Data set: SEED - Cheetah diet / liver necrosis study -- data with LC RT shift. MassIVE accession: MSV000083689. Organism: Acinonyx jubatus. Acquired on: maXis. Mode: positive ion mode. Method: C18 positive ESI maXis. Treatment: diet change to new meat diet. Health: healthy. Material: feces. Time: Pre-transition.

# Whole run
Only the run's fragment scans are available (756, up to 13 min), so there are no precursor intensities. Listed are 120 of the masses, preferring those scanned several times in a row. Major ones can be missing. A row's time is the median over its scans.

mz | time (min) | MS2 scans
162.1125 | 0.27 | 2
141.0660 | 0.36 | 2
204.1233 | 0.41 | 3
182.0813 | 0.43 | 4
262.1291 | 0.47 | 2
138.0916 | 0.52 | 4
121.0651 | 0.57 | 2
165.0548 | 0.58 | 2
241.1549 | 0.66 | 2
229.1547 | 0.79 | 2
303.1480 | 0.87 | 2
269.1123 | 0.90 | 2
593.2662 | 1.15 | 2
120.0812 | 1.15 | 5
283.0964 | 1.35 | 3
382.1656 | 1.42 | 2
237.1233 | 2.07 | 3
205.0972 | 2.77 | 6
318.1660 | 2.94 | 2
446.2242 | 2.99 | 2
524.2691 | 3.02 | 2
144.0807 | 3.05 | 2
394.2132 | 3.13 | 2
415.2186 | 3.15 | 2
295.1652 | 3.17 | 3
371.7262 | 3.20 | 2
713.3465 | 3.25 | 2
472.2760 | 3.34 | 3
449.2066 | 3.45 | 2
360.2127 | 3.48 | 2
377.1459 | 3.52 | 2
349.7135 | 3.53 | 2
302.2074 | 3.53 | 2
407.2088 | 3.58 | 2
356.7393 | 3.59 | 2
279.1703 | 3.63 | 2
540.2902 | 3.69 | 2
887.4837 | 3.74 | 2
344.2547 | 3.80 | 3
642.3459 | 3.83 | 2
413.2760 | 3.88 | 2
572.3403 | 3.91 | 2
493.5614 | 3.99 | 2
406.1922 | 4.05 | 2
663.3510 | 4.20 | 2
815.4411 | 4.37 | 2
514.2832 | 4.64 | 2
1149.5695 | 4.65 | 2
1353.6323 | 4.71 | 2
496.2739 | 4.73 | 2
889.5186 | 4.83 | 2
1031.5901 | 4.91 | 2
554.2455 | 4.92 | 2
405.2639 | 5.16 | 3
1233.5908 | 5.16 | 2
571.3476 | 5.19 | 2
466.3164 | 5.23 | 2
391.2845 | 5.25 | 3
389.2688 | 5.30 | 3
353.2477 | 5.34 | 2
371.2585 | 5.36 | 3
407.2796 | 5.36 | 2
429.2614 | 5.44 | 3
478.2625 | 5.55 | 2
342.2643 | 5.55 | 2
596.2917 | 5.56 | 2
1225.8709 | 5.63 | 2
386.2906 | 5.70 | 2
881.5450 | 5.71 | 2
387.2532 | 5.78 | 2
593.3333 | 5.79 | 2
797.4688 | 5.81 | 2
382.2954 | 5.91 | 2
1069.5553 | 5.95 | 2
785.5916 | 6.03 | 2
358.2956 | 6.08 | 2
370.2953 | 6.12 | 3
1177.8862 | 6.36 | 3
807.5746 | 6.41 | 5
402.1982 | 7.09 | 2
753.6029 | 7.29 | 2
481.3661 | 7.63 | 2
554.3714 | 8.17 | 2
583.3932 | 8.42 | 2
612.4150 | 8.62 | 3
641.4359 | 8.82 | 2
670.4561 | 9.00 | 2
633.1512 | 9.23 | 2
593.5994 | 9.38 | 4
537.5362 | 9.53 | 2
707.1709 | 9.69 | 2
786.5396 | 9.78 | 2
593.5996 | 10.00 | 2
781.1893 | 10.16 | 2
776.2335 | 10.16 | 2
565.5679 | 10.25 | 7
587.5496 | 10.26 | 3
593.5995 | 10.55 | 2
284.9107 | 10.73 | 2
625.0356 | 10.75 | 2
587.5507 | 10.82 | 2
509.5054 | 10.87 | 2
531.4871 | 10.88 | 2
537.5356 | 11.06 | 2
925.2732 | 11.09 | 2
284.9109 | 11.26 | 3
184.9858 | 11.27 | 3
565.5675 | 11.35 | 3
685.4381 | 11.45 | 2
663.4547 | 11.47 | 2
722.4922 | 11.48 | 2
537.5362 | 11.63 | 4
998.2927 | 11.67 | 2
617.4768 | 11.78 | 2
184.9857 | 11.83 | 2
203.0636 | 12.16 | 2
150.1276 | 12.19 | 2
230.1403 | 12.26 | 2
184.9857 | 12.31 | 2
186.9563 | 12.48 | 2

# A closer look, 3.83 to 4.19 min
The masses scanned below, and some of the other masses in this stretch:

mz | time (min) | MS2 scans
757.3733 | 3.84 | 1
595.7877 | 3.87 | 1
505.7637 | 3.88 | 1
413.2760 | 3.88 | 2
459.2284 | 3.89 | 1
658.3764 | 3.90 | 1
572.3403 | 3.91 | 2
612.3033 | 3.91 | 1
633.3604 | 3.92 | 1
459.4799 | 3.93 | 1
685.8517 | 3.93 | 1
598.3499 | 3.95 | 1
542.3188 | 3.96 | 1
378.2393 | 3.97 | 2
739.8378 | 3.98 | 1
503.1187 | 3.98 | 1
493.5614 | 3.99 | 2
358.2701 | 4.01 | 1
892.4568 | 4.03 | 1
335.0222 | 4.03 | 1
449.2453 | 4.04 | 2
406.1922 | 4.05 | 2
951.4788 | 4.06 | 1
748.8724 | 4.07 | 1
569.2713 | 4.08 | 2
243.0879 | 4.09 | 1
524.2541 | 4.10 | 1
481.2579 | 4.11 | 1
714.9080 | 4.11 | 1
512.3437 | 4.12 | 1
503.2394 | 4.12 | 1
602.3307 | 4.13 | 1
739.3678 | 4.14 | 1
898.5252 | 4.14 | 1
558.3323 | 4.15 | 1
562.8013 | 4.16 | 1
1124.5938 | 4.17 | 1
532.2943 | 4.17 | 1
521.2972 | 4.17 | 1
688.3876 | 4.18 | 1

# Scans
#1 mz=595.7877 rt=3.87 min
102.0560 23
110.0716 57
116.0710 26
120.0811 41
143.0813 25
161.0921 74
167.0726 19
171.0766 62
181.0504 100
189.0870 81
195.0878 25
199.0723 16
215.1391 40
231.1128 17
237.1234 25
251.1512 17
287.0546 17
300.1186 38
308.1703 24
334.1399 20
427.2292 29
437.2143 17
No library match. No formula scored well. By mass alone: 171.0766 C7H11N2O3+, 161.0921 C6H13N2O3+, 143.0813 C6H11N2O2+, 120.0811 C8H10N+, 116.0710 C5H10NO2+, 110.0716 C5H8N3+. Commonly read as 120.0811 (phenylalanine immonium), 110.0716 (histidine immonium), though other structures fit.

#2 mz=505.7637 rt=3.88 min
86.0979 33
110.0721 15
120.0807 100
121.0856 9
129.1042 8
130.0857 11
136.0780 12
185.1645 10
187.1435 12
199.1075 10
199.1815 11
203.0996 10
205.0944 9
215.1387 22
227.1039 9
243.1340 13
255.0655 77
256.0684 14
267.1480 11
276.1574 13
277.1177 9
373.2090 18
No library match. No formula scored well. By mass alone: 120.0807 C8H10N+. Commonly read as 120.0807 (phenylalanine immonium), though other structures fit.

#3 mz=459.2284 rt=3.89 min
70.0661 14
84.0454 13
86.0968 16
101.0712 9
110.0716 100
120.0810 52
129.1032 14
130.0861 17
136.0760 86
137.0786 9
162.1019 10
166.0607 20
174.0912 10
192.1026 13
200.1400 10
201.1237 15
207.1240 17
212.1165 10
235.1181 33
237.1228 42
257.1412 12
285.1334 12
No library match. No formula scored well. By mass alone: 174.0912 C11H12NO+, 136.0760 C8H10NO+, 130.0861 C6H12NO2+, 120.0810 C8H10N+, 110.0716 C5H8N3+, 101.0712 C4H9N2O+, 86.0968 C5H12N+. Commonly read as 136.0760 (tyrosine immonium), 120.0810 (phenylalanine immonium), 110.0716 (histidine immonium), though other structures fit.

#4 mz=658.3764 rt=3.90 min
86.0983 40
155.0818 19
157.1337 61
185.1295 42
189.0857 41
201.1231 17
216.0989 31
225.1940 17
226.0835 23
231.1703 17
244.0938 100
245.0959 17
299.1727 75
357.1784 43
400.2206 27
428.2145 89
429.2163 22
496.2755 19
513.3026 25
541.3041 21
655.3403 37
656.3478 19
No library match. No formula scored well. By mass alone: 157.1337 C8H17N2O+, 155.0818 C7H11N2O2+.

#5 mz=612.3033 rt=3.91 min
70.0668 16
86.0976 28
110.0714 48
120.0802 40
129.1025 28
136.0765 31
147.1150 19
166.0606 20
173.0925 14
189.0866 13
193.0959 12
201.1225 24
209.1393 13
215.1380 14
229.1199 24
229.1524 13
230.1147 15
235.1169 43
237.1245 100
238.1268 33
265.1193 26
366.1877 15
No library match. No formula scored well. By mass alone: 173.0925 C7H13N2O3+, 129.1025 C6H13N2O+, 110.0714 C5H8N3+. Commonly read as 110.0714 (histidine immonium), though other structures fit.

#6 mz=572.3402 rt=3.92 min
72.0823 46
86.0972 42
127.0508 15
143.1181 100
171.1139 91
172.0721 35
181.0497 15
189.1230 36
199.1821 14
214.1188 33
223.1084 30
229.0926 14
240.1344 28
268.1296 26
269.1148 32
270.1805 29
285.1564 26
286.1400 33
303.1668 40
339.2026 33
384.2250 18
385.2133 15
C25H46N7O8+; most likely C25H45N7O8 as [M+H]+. No structure assigned. Estimated probability 0.98. Class: Carboxylic acids and derivatives.
Assigned peaks:
  m/z 86.0972 C5H12N+
  m/z 127.0508 C5H7N2O2+
  m/z 143.1181 C7H15N2O+
  m/z 171.1139 C8H15N2O2+
  m/z 172.0721 C6H10N3O3+
  m/z 181.0497 C9H9O4+
  m/z 189.1230 C8H17N2O3+
  m/z 214.1188 C9H16N3O3+
  m/z 223.1084 C11H15N2O3+
  m/z 240.1344 C11H18N3O3+
  m/z 268.1296 C12H18N3O4+
  m/z 269.1148 C13H13N6O+
  m/z 270.1805 C11H22N6O2+•
  m/z 285.1564 C12H21N4O4+
  m/z 286.1400 C12H20N3O5+
  m/z 303.1668 C12H23N4O5+
  m/z 384.2250 C17H30N5O5+
  m/z 385.2133 C22H29N2O4+

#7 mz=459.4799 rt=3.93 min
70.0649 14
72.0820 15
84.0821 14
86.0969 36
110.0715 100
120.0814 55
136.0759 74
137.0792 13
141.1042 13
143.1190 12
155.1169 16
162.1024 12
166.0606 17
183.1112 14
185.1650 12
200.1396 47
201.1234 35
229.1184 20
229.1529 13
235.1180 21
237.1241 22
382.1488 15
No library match. No formula scored well. By mass alone: 162.1024 C9H12N3+, 136.0759 C8H10NO+, 110.0715 C5H8N3+, 86.0969 C5H12N+, 70.0649 C4H8N+. Commonly read as 136.0759 (tyrosine immonium), 110.0715 (histidine immonium), 86.0969 (leucine or isoleucine immonium), though other structures fit.

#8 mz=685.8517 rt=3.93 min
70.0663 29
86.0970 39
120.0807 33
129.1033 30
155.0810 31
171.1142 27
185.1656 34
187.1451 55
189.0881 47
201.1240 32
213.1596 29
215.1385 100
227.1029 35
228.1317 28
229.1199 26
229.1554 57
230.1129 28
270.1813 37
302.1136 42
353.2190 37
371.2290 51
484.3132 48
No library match. No formula scored well. By mass alone: 120.0807 C8H10N+, 86.0970 C5H12N+. Commonly read as 120.0807 (phenylalanine immonium), 86.0970 (leucine or isoleucine immonium), though other structures fit.

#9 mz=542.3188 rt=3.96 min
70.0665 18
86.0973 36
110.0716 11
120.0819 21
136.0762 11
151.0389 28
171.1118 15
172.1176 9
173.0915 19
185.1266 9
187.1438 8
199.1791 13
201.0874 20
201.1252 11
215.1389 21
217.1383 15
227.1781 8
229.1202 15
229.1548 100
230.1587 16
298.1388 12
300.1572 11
C25H44N5O8+; most likely C25H43N5O8 as [M+H]+. No structure assigned. A better scan would help confirm this. Estimated probability 0.76.
Assigned peaks:
  m/z 86.0973 C5H12N+
  m/z 110.0716 C5H8N3+
  m/z 120.0819 C8H10N+
  m/z 136.0762 C8H10NO+
  m/z 151.0389 C8H7O3+
  m/z 173.0915 C7H13N2O3+
  m/z 187.1438 C9H19N2O2+
  m/z 201.0874 C8H13N2O4+
  m/z 215.1389 C10H19N2O3+
  m/z 229.1548 C11H21N2O3+
  m/z 300.1572 C15H24O6+•

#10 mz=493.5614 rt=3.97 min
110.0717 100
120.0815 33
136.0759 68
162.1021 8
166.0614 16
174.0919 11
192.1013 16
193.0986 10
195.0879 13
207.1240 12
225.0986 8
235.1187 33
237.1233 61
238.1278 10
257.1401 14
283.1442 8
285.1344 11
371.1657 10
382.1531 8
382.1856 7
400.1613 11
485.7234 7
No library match. No formula scored well. By mass alone: 136.0759 C8H10NO+, 110.0717 C5H8N3+. Commonly read as 136.0759 (tyrosine immonium), 110.0717 (histidine immonium), though other structures fit.

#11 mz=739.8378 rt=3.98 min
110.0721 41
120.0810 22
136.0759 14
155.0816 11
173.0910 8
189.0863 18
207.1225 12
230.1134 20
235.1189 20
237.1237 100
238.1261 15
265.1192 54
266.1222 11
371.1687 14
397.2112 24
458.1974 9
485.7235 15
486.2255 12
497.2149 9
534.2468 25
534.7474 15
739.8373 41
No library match. No formula scored well. By mass alone: 155.0816 C7H11N2O2+, 136.0759 C8H10NO+, 120.0810 C8H10N+. Commonly read as 120.0810 (phenylalanine immonium), though other structures fit.

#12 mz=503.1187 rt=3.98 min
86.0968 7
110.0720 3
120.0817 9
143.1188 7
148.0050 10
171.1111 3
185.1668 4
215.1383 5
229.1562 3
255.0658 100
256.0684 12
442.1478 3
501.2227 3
[M+H]+ of C24H22O12; probably Malonyldaidzin, O=C(O)CC(=O)OCC1OC(Oc2ccc3c(=O)c(-c4ccc(O)cc4)coc3c2)C(O)C(O)C1O or a near isomer. Estimated probability 0.79. Class: Isoflavonoids.
Assigned peaks:
  m/z 255.0658 C15H11O4+
Chance of each structure for C24H22O12 [M+H]+:
  Malonyldaidzin, O=C(O)CC(=O)OCC1OC(Oc2ccc3c(=O)c(-c4ccc(O)cc4)coc3c2)C(O)C(O)C1O: 0.27
  none of these: 0.73

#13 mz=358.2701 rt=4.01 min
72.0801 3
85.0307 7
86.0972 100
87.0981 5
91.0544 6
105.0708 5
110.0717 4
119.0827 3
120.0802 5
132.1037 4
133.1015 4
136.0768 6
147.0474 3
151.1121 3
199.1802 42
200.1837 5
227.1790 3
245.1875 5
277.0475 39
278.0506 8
C18H36N3O4+; most likely C18H35N3O4 as [M+H]+. No structure assigned. Estimated probability 0.90.
Assigned peaks:
  m/z 86.0972 C5H12N+
  m/z 91.0544 C7H7+
  m/z 105.0708 C8H9+
  m/z 120.0802 C8H10N+
  m/z 133.1015 C10H13+
  m/z 136.0768 C8H10NO+
  m/z 199.1802 C11H23N2O+
Chance of each structure for C18H35N3O4 [M+H]+:
  Leu-leu-leu, CC(C)CC(N)C(=O)NC(CC(C)C)C(=O)NC(CC(C)C)C(=O)O: 0.15
  Ile-Ile-Ile, CCC(C)C(N)C(=O)NC(C(=O)NC(C(=O)O)C(C)CC)C(C)CC: 0.04
  none of these: 0.81

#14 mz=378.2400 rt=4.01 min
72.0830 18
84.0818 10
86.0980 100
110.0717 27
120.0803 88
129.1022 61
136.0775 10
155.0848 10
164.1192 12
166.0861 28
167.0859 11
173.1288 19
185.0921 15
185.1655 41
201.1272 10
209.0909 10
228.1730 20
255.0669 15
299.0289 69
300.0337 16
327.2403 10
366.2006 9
Tentative composition C20H32N3O4+. A better scan would help confirm this. Estimated probability 0.72.
Assigned peaks:
  m/z 84.0818 C5H10N+
  m/z 110.0717 C5H8N3+
  m/z 120.0803 C8H10N+
  m/z 129.1022 C6H13N2O+
  m/z 155.0848 C12H11+
  m/z 164.1192 C9H14N3+
  m/z 166.0861 C9H12NO2+
  m/z 167.0859 C13H11+
  m/z 173.1288 C8H17N2O2+
  m/z 185.0921 C8H13N2O3+
  m/z 185.1655 C10H21N2O+
  m/z 201.1272 C14H17O+
Chance of each structure for C20H31N3O4 [M+H]+:
  Val-Leu-Phe, CC(C)CC(NC(=O)C(N)C(C)C)C(=O)NC(Cc1ccccc1)C(=O)O: 0.12
  Val-Ile-Phe, CCC(C)C(NC(=O)C(N)C(C)C)C(=O)NC(Cc1ccccc1)C(=O)O: 0.05
  none of these: 0.83

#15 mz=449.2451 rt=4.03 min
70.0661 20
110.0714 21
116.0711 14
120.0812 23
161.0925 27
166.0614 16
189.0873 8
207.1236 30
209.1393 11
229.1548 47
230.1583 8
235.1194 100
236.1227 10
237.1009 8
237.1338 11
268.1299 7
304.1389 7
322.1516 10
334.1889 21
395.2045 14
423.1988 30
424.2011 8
Probably not a sample metabolite as such: magnesium adduct ion, MgC17H37N4O8+. Estimated probability 0.81.

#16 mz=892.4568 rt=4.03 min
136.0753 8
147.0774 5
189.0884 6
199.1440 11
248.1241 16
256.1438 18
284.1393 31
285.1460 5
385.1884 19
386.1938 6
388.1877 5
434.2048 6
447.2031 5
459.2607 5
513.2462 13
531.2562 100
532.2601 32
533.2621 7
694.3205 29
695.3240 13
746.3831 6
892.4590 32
[M+H]+ of C44H61N9O11; probably CC(C)C(N)C(=O)NC(C(=O)NC(Cc1ccc(O)cc1)C(=O)N1CCCC1C(=O)NC(Cc1c[nH]c2ccccc12)C(=O)NC(C(=O)NC(CCC(N)=O)C(=O)O)C(C)O)C(C)C or a near isomer. Estimated probability 0.77.
Assigned peaks:
  m/z 136.0753 C8H10NO+
  m/z 147.0774 C5H11N2O3+
  m/z 189.0884 C8H9N6+
  m/z 199.1440 C10H19N2O2+
  m/z 248.1241 C9H18N3O5+
  m/z 284.1393 C16H18N3O2+
  m/z 285.1460 C14H17N6O+
  m/z 694.3205 C34H44N7O9+
  m/z 746.3831 C34H52N9O10+
  m/z 892.4590 C44H62N9O11+ precursor

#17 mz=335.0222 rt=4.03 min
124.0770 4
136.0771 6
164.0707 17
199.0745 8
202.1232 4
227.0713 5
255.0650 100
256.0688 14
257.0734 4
C15H11O7S+; most likely C15H10O7S as [M+H]+. No structure assigned. Estimated probability 0.97. Class: Isoflavonoids.
Assigned peaks:
  m/z 227.0713 C14H11O3+
  m/z 255.0650 C15H11O4+ loss of SO3
Chance of each structure for C15H10O7S [M+H]+:
  Daidzein 4'-sulfate, O=c1c(-c2ccc(OS(=O)(=O)O)cc2)coc2cc(O)ccc12: 0.09
  [3-(4-hydroxyphenyl)-4-oxochromen-7-yl] hydrogen sulfate, O=c1c(-c2ccc(O)cc2)coc2cc(OS(=O)(=O)O)ccc12: 0.05
  none of these: 0.86

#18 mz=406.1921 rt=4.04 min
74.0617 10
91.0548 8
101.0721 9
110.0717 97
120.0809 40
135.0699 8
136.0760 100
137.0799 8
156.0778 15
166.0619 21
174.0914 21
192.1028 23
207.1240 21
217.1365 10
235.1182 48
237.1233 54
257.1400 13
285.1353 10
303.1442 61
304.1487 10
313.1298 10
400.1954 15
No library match. No formula scored well. By mass alone: 136.0760 C8H10NO+, 120.0809 C8H10N+, 110.0717 C5H8N3+, 91.0548 C7H7+. Commonly read as 136.0760 (tyrosine immonium), 120.0809 (phenylalanine immonium), 110.0717 (histidine immonium), though other structures fit.

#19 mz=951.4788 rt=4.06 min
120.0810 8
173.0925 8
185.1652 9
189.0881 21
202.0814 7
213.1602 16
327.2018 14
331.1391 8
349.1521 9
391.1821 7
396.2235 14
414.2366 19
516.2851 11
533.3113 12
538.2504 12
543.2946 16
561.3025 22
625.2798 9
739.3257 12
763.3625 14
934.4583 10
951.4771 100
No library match. No formula scored well. By mass alone: 173.0925 C7H13N2O3+, 120.0810 C8H10N+. Commonly read as 120.0810 (phenylalanine immonium), though other structures fit.

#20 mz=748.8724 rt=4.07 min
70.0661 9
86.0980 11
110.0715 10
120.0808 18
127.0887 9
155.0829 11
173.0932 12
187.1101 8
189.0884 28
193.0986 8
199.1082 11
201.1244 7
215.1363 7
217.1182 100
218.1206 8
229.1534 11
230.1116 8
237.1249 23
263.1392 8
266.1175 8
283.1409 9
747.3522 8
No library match. No formula scored well. By mass alone: 120.0808 C8H10N+, 110.0715 C5H8N3+. Commonly read as 120.0808 (phenylalanine immonium), though other structures fit.

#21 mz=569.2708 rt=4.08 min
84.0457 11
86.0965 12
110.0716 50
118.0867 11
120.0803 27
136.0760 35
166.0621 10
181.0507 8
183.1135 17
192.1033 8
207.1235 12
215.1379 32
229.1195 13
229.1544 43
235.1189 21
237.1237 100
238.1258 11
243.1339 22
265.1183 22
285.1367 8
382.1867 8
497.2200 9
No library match. No formula scored well. By mass alone: 136.0760 C8H10NO+, 118.0867 C5H12NO2+, 110.0716 C5H8N3+, 86.0965 C5H12N+. Commonly read as 136.0760 (tyrosine immonium), 110.0716 (histidine immonium), though other structures fit.

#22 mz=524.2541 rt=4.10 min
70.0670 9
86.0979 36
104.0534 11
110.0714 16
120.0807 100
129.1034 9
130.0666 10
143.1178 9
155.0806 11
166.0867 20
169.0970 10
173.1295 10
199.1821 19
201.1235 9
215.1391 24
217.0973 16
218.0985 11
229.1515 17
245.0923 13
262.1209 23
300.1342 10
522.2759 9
C24H38N5O6S+; most likely C24H37N5O6S as [M+H]+. No structure assigned. Estimated probability 0.89. Class: Polypeptides. A better scan would help confirm this.
Assigned peaks:
  m/z 104.0534 C4H10NS+
  m/z 110.0714 C5H8N3+
  m/z 120.0807 C8H10N+
  m/z 129.1034 C6H13N2O+
  m/z 143.1178 C7H15N2O+
  m/z 155.0806 C5H9N5O+•
  m/z 166.0867 C9H12NO2+
  m/z 169.0970 C8H13N2O2+
  m/z 173.1295 C8H17N2O2+
  m/z 201.1235 C9H17N2O3+
  m/z 215.1391 C10H19N2O3+
  m/z 217.0973 C12H13N2O2+
Chance of each structure for C24H37N5O6S [M+H]+:
  CCC(C)C(NC(=O)C(CCSC)NC(=O)C(CC(N)=O)NC(=O)C(N)Cc1ccccc1)C(=O)O (in silico): 0.07
  CSCCC(NC(=O)C(CC(N)=O)NC(=O)C(N)Cc1ccccc1)C(=O)NC(CC(C)C)C(=O)O (in silico): 0.04
  none of these: 0.89

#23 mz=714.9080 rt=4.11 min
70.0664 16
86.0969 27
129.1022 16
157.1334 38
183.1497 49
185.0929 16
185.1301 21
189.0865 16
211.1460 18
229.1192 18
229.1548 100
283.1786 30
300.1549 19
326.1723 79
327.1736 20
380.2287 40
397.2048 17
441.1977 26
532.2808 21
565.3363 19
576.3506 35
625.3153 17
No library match. No formula scored well. By mass alone: 157.1334 C8H17N2O+, 129.1022 C6H13N2O+, 86.0969 C5H12N+. Commonly read as 86.0969 (leucine or isoleucine immonium), though other structures fit.

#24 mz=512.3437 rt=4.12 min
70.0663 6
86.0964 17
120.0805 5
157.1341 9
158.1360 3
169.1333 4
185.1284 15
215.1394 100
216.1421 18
Tentative composition C25H46N5O6+. Estimated probability 0.76. Class: Polypeptides.
Assigned peaks:
  m/z 86.0964 C5H12N+
  m/z 120.0805 C8H10N+
  m/z 157.1341 C8H17N2O+
  m/z 185.1284 C9H17N2O2+
  m/z 215.1394 C10H19N2O3+

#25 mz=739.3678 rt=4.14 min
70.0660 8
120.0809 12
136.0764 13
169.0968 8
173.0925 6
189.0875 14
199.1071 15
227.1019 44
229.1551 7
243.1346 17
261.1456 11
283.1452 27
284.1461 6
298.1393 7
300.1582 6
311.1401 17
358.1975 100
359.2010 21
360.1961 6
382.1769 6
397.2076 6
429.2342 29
C37H51N6O10+; most likely C37H50N6O10 as [M+H]+. No structure assigned. Estimated probability 0.90. Class: Polypeptides.
Assigned peaks:
  m/z 70.0660 C4H8N+
  m/z 120.0809 C8H10N+
  m/z 136.0764 C8H10NO+
  m/z 169.0968 C8H13N2O2+
  m/z 173.0925 C7H13N2O3+
  m/z 189.0875 C7H13N2O4+
  m/z 199.1071 C9H15N2O3+
  m/z 227.1019 C8H13N5O3+•
  m/z 229.1551 C11H21N2O3+
  m/z 243.1346 C11H19N2O4+
  m/z 283.1452 C17H19N2O2+
  m/z 298.1393 C13H20N3O5+
  m/z 311.1401 C18H19N2O3+
  m/z 358.1975 C16H28N3O6+
  m/z 360.1961 C24H26NO2+
  m/z 382.1769 C21H24N3O4+
  m/z 429.2342 C19H33N4O7+

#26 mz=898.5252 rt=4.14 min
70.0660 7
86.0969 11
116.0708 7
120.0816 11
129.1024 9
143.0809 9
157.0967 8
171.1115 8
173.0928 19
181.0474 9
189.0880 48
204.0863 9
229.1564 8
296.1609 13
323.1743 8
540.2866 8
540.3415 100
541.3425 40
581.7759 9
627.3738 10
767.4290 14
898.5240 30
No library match. No formula scored well. By mass alone: 173.0928 C7H13N2O3+, 129.1024 C6H13N2O+, 116.0708 C5H10NO2+, 86.0969 C5H12N+.

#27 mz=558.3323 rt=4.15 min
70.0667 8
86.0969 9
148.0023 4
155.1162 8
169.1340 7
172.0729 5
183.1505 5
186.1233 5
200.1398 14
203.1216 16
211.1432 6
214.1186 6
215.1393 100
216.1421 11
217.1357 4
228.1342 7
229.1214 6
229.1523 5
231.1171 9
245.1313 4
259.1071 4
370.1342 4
Tentative composition C26H48N5O6S+. This spectrum alone may not be enough to confirm it. Estimated probability 0.64.
Assigned peaks:
  m/z 86.0969 C5H12N+
  m/z 169.1340 C9H17N2O+
  m/z 186.1233 C8H16N3O2+
  m/z 200.1398 C9H18N3O2+
  m/z 203.1216 C9H19N2OS+
  m/z 214.1186 C9H16N3O3+
  m/z 215.1393 C10H19N2O3+
  m/z 228.1342 C10H18N3O3+
  m/z 245.1313 C11H21N2O2S+
  m/z 259.1071 C6H19N4O5S+

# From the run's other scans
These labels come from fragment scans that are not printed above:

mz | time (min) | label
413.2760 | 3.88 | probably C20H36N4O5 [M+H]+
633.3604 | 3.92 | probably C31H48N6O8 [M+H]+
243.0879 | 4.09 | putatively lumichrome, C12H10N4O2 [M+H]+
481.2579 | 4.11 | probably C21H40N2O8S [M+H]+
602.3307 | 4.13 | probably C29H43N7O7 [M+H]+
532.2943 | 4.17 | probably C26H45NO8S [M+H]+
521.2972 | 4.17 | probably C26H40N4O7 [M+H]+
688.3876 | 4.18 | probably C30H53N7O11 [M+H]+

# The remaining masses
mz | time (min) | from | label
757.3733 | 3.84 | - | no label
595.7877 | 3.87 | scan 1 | no label
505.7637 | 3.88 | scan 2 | no label
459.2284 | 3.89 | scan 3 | no label
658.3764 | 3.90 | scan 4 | no label
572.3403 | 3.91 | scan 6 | probably C25H45N7O8 [M+H]+
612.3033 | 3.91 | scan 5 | no label
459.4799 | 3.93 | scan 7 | no label
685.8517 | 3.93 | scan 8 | no label
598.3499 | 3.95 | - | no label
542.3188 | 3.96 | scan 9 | probably C25H43N5O8 [M+H]+
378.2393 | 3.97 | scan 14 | tentatively C20H32N3O4+
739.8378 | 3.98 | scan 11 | no label
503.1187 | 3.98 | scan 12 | likely Malonyldaidzin or an isomer, C24H22O12 [M+H]+
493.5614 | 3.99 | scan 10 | no label
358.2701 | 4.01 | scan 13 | probably C18H35N3O4 [M+H]+
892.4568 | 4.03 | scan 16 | likely CC(C)C(N)C(=O)NC(C(=O)NC(Cc1ccc(O)cc1)C(=O)N1CCCC1C(=O)NC(Cc1c[nH]c2ccccc12)C(=O)NC(C(=O)NC(CCC(N)=O)C(=O)O)C(C)O)C(C)C or an isomer, C44H61N9O11 [M+H]+
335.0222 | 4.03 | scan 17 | probably C15H10O7S [M+H]+
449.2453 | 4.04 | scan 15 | probably a magnesium adduct ion
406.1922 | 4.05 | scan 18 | no label
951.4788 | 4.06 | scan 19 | no label
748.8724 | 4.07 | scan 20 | no label
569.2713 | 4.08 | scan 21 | no label
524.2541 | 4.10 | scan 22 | probably C24H37N5O6S [M+H]+
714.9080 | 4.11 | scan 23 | no label
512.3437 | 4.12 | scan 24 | tentatively C25H46N5O6+
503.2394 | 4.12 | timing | probably [M+Na]+ of the molecule that gives 481.2579 (C21H40N2O8S)
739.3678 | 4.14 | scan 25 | probably C37H50N6O10 [M+H]+
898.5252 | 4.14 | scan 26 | no label
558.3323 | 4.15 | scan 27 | tentatively C26H48N5O6S+
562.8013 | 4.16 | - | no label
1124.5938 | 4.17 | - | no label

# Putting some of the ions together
- At 4.11 min, 2 masses probably come from one molecule, C21H40N2O8S: 481.2579 [M+H]+ and 503.2394 [M+Na]+.